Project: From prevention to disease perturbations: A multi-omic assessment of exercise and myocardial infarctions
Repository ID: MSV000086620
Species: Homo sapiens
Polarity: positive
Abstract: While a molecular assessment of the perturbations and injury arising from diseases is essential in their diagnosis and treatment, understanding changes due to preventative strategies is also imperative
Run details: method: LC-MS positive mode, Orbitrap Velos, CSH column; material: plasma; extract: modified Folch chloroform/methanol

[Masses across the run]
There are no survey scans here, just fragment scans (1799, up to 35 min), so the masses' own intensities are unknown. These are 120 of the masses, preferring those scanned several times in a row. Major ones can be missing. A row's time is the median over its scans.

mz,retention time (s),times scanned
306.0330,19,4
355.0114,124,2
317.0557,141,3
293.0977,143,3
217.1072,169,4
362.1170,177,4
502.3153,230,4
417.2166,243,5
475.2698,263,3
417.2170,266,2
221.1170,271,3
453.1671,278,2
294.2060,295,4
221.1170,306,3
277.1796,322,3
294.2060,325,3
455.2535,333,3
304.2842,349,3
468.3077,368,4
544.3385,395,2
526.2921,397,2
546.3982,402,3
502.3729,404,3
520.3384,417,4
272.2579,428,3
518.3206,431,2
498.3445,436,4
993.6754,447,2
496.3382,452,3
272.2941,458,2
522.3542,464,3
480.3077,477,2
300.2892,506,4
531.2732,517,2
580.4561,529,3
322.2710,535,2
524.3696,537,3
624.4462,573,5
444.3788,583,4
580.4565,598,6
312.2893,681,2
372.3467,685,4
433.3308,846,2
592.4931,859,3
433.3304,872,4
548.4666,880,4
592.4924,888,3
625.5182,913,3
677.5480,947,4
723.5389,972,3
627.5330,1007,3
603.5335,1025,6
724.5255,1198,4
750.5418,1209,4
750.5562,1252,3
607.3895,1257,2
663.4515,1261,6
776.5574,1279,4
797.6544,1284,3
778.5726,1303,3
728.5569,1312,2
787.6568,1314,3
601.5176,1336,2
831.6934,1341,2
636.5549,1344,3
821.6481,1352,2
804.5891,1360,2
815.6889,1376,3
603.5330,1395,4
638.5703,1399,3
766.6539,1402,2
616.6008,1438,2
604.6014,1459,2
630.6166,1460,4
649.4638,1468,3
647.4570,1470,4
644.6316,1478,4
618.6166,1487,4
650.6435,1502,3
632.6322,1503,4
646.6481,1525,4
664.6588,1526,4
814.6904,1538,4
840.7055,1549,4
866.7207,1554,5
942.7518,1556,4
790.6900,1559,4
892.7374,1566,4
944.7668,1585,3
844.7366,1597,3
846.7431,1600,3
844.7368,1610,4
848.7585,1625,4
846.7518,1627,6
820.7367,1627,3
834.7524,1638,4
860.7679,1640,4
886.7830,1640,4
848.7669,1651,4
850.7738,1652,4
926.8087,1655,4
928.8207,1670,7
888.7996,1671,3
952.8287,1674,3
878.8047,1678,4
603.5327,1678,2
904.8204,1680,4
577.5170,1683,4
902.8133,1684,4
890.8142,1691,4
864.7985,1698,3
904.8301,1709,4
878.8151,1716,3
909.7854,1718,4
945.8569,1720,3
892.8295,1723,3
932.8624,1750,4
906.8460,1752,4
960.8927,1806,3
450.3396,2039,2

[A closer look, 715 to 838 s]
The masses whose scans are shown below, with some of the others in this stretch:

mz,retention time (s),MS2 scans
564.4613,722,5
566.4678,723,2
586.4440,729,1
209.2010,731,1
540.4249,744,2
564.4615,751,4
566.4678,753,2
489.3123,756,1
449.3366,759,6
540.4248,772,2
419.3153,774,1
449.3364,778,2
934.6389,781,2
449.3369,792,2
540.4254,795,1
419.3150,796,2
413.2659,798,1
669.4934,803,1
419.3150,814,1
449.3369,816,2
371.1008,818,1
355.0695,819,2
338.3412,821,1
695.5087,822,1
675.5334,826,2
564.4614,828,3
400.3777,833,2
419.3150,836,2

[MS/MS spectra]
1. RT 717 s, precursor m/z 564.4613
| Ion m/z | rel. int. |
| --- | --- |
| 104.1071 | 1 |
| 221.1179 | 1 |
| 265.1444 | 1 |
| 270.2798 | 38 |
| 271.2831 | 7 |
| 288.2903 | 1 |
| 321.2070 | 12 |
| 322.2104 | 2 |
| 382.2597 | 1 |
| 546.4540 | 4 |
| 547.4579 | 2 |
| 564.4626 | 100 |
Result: C34H62NO5+ fits the precursor's mass; [M+H]+ of C34H61NO5. Structure not assigned.
Peak assignments:
- 564.4626 = C34H62NO5+ precursor
- 321.2070 = C19H29O4+
- 270.2798 = C17H36NO+

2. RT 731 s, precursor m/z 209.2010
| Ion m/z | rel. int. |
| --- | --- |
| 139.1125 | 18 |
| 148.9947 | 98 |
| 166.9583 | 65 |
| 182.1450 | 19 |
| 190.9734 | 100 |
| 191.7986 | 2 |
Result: Likely siloxane background ion. This scan alone may not settle the call. (p = 0.91)

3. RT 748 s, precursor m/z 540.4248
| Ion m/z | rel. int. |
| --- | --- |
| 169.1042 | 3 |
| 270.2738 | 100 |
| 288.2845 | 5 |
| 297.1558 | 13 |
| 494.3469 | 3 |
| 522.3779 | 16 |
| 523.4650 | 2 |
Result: The ion is C31H58NO6+. This scan alone may not settle the call.

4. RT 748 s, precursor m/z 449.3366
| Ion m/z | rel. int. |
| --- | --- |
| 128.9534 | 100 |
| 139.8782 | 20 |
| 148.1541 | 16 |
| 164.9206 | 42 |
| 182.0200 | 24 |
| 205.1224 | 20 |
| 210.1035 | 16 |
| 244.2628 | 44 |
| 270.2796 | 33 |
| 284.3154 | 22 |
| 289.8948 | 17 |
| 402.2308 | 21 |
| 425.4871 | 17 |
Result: Best ion formula, uncertain: C26H45N2O4+. This scan alone may not settle the call.

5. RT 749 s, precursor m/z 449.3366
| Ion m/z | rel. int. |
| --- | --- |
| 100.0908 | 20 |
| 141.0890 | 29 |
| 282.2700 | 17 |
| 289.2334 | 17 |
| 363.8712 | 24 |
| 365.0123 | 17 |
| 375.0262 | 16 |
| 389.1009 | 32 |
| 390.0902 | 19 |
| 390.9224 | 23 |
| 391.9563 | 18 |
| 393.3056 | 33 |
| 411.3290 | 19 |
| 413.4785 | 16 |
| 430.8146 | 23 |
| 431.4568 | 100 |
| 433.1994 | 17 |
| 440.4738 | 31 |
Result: Best ion formula, uncertain: C26H45N2O4+. This scan alone may not settle the call. Much of the strong signal is not assigned to this ion.

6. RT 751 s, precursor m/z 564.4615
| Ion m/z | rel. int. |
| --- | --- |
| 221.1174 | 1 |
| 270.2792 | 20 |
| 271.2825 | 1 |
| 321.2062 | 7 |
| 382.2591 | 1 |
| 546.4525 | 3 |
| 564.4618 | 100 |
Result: Formula C34H61NO5 ([M+H]+), rings plus double bonds: 5. No structure assigned.
Peak assignments:
- 564.4618 = C34H62NO5+ precursor
- 546.4525 = C34H60NO4+ (loss of H2O)
- 382.2591 = C21H36NO5+
- 321.2062 = C19H29O4+
- 270.2792 = C17H36NO+

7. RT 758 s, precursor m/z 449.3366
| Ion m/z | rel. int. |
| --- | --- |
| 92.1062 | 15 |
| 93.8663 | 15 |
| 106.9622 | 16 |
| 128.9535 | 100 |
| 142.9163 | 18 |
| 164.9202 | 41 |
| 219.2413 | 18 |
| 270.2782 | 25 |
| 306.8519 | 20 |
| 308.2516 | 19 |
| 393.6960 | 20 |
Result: Best ion formula, uncertain: C26H45N2O4+. This scan alone may not settle the call.

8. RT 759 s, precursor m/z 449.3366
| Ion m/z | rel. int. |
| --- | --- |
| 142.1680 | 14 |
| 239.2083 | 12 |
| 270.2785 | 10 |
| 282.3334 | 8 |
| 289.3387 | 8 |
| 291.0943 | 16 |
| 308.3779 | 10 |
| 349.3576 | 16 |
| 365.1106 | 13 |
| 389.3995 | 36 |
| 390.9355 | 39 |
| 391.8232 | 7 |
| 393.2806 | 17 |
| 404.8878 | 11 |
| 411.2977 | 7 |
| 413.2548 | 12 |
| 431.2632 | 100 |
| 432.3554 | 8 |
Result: Best ion formula, uncertain: C26H45N2O4+. This scan alone may not settle the call. Much of the strong signal is not assigned to this ion.

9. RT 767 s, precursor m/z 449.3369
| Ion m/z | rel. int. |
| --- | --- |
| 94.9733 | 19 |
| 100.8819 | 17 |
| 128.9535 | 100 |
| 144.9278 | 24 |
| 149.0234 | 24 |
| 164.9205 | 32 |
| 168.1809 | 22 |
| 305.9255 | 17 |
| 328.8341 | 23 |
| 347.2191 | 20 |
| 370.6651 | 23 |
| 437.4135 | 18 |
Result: Best ion formula, uncertain: C26H45N2O4+. This scan alone may not settle the call.

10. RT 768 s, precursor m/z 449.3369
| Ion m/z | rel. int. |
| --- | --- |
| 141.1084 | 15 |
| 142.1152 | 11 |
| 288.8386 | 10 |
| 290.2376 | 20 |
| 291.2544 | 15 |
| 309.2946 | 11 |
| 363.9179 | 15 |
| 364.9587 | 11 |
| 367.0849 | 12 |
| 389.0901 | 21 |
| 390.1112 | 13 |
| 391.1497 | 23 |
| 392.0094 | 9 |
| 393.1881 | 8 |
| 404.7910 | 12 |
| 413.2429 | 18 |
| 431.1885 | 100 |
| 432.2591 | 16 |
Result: Best ion formula, uncertain: C26H45N2O4+. This scan alone may not settle the call. Much of the strong signal is not assigned to this ion.

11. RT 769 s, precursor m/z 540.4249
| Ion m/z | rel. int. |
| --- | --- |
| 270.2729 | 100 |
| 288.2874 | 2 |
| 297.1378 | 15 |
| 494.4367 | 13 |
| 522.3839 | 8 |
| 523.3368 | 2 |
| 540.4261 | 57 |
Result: Best ion formula, uncertain: C31H58NO6+. This scan alone may not settle the call. Much of the strong signal is not assigned to this ion.

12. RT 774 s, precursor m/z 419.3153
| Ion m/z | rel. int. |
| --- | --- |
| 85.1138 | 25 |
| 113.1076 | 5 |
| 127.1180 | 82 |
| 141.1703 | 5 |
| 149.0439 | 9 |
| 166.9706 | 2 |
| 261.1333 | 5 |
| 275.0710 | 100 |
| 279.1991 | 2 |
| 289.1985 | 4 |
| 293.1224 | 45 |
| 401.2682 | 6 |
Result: Best ion formula, uncertain: C26H43O4+. This scan alone may not settle the call. Much of the strong signal is not assigned to this ion.

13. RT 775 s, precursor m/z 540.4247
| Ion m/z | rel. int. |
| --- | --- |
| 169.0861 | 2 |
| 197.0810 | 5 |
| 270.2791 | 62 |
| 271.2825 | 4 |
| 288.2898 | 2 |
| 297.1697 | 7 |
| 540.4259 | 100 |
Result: Best ion formula, uncertain: C31H58NO6+. This scan alone may not settle the call. (p = 0.76).
Peak assignments:
- 540.4259 = C31H58NO6+ precursor
- 297.1697 = C16H25O5+
- 270.2791 = C17H36NO+
- 197.0810 = C10H13O4+

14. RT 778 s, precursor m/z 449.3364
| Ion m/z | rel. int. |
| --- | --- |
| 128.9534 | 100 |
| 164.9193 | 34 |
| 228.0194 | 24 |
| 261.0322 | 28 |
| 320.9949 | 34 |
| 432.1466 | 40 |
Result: The ion is C26H45N2O4+. This scan alone may not settle the call.

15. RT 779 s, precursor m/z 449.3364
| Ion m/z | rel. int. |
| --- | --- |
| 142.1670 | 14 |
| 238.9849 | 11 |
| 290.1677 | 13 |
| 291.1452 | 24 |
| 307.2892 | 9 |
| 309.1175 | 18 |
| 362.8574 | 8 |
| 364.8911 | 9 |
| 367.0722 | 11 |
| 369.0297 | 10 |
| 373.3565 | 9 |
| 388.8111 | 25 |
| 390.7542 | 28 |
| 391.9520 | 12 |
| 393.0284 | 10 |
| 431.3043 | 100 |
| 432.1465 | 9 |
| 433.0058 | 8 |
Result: Best ion formula, uncertain: C26H45N2O4+.

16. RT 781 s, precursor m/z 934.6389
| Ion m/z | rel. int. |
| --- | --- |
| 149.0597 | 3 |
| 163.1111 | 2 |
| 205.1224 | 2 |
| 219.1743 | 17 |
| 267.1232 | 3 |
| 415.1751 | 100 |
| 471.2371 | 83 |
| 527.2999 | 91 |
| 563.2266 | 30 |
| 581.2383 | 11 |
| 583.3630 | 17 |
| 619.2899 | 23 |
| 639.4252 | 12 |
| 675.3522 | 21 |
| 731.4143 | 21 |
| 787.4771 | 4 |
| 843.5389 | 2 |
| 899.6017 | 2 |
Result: [M+NH4]+ of C56H84O10; best candidate, uncertain: CC(C)(C)c1cc(CCC(=O)OCC(CO)(COC(=O)CCc2cc(C(C)(C)C)c(O)c(C(C)(C)C)c2)COC(=O)CCc2cc(C(C)(C)C)c(O)c(C(C)(C)C)c2)cc(C(C)(C)C)c1O. (p = 0.70).
Candidates for C56H84O10 [M+NH4]+, with the chance of each:
- CC(C)(C)c1cc(CCC(=O)OCC(CO)(COC(=O)CCc2cc(C(C)(C)C)c(O)c(C(C)(C)C)c2)COC(=O)CCc2cc(C(C)(C)C)c(O)c(C(C)(C)C)c2)cc(C(C)(C)C)c1O (0.70)
- not listed (0.30)
Peak assignments:
- 639.4252 = C39H59O7+
- 583.3630 = C35H51O7+
- 581.2383 = C32H37O10+
- 527.2999 = C31H43O7+
- 471.2371 = C27H35O7+
- 415.1751 = C23H27O7+
- 219.1743 = C15H23O+

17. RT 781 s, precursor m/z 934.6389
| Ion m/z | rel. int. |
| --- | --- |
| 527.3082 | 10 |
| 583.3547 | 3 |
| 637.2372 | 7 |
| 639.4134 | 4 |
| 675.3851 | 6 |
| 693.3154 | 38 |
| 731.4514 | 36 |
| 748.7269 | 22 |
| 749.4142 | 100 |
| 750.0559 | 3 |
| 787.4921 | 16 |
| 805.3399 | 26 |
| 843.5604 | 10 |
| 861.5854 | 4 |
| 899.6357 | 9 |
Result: Best ion formula, uncertain: C56H88NO10+. This scan alone may not settle the call.

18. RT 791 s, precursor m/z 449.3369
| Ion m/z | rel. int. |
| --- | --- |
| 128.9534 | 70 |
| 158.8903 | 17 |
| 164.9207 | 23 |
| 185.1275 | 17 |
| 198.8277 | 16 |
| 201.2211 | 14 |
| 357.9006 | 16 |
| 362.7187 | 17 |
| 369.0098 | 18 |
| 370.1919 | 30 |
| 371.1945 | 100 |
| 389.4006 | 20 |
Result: Best ion formula, uncertain: C26H45N2O4+. This scan alone may not settle the call.

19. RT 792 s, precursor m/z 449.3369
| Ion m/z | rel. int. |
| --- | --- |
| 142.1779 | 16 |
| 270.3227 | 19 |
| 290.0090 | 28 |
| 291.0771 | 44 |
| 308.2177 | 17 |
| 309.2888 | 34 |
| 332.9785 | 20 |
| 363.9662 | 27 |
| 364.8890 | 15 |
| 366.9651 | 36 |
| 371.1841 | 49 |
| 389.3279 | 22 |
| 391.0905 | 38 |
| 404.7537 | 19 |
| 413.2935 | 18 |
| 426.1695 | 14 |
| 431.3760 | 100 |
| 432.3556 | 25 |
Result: Best ion formula, uncertain: C26H45N2O4+. This scan alone may not settle the call. Much of the strong signal is not assigned to this ion.

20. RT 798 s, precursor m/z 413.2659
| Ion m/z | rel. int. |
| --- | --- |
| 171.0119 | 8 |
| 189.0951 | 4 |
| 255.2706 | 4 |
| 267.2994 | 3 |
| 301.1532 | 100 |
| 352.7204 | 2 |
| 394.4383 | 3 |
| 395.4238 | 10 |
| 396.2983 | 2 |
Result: Best ion formula, uncertain: C24H38NaO4+. This scan alone may not settle the call.

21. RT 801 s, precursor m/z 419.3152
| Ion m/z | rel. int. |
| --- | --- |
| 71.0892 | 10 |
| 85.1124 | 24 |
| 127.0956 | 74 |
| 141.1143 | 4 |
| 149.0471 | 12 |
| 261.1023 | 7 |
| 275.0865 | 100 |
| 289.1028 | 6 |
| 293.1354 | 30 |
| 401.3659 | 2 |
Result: The ion is C26H43O4+. This scan alone may not settle the call. Much of the strong signal is not assigned to this ion.

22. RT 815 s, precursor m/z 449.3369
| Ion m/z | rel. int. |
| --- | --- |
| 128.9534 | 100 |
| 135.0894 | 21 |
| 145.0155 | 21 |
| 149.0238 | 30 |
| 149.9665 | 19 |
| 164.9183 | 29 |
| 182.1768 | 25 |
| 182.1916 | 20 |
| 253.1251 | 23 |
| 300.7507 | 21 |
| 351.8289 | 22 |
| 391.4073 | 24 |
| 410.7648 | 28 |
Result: Best ion formula, uncertain: C26H45N2O4+. This scan alone may not settle the call.

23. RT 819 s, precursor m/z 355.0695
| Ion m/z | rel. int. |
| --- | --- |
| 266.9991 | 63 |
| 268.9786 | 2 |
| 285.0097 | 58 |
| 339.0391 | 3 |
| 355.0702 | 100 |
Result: Likely siloxane background ion. (p = 0.95)

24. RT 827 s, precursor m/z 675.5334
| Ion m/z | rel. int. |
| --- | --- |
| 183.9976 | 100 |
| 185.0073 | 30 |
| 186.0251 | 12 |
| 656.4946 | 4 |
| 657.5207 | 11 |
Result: Candidate ion formulas, none certain: C37H75N2O6S+ 0.39.

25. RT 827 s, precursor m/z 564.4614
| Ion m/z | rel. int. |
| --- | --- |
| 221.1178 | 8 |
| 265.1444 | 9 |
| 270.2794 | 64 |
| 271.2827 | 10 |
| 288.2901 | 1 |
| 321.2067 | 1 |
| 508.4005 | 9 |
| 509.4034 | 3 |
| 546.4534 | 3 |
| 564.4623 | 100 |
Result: Formula only (level 4): C34H61NO5, [M+H]+.
Peak assignments:
- 564.4623 = C34H62NO5+ precursor
- 546.4534 = C34H60NO4+ (loss of H2O)
- 508.4005 = C30H54NO5+ (loss of C4H8)
- 270.2794 = C17H36NO+
- 221.1178 = C13H17O3+

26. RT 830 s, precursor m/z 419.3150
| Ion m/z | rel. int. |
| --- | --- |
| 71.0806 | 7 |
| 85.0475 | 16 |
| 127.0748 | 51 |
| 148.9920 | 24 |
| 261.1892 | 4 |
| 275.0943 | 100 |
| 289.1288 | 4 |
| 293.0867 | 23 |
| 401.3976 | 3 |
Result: The ion is C26H43O4+. This scan alone may not settle the call. Much of the strong signal is not assigned to this ion.

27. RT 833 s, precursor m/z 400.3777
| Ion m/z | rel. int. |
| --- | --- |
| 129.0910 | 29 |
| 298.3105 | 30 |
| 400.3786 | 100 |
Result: Best ion formula, uncertain: C24H50NO3+. (p = 0.74).
Peak assignments:
- 400.3786 = C24H50NO3+ precursor
- 298.3105 = C19H40NO+
- 129.0910 = C7H13O2+

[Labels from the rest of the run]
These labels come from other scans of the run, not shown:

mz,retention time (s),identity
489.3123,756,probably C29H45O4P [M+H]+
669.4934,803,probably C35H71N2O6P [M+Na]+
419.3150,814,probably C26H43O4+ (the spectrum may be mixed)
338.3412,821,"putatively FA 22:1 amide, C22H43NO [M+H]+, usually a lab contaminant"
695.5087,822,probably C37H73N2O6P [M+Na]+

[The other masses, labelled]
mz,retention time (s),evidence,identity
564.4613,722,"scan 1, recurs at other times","probably C34H61NO5 [M+H]+ (perhaps background, or a peak's tail)"
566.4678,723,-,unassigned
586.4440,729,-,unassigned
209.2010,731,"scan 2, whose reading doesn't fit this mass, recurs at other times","unassigned (perhaps background, or a peak's tail)"
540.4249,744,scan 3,probably C31H58NO6+
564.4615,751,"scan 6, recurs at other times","probably C34H61NO5 [M+H]+ (perhaps background, or a peak's tail)"
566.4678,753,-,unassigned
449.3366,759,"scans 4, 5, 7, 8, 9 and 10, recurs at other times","tentatively C26H45N2O4+ (perhaps background, or a peak's tail)"
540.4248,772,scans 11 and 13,tentatively C31H58NO6+ (the spectrum may be mixed)
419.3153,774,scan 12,tentatively C26H43O4+ (the spectrum may be mixed)
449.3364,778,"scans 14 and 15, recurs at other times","probably C26H45N2O4+ (perhaps background, or a peak's tail)"
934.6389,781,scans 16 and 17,"tentatively CC(C)(C)c1cc(CCC(=O)OCC(CO)(COC(=O)CCc2cc(C(C)(C)C)c(O)c(C(C)(C)C)c2)COC(=O)CCc2cc(C(C)(C)C)c(O)c(C(C)(C)C)c2)cc(C(C)(C)C)c1O, C56H84O10 [M+NH4]+, usually a lab contaminant"
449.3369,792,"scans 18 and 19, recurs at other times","tentatively C26H45N2O4+ (perhaps background, or a peak's tail)"
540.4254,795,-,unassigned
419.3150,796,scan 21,probably C26H43O4+ (the spectrum may be mixed)
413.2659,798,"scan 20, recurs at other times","tentatively C24H38NaO4+ (perhaps background, or a peak's tail)"
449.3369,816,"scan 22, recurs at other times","tentatively C26H45N2O4+ (perhaps background, or a peak's tail)"
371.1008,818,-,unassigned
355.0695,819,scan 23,probably a siloxane background ion
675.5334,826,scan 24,unassigned
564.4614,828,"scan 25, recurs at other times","probably C34H61NO5 [M+H]+ (perhaps background, or a peak's tail)"
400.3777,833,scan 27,tentatively C24H50NO3+
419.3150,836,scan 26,probably C26H43O4+ (the spectrum may be mixed)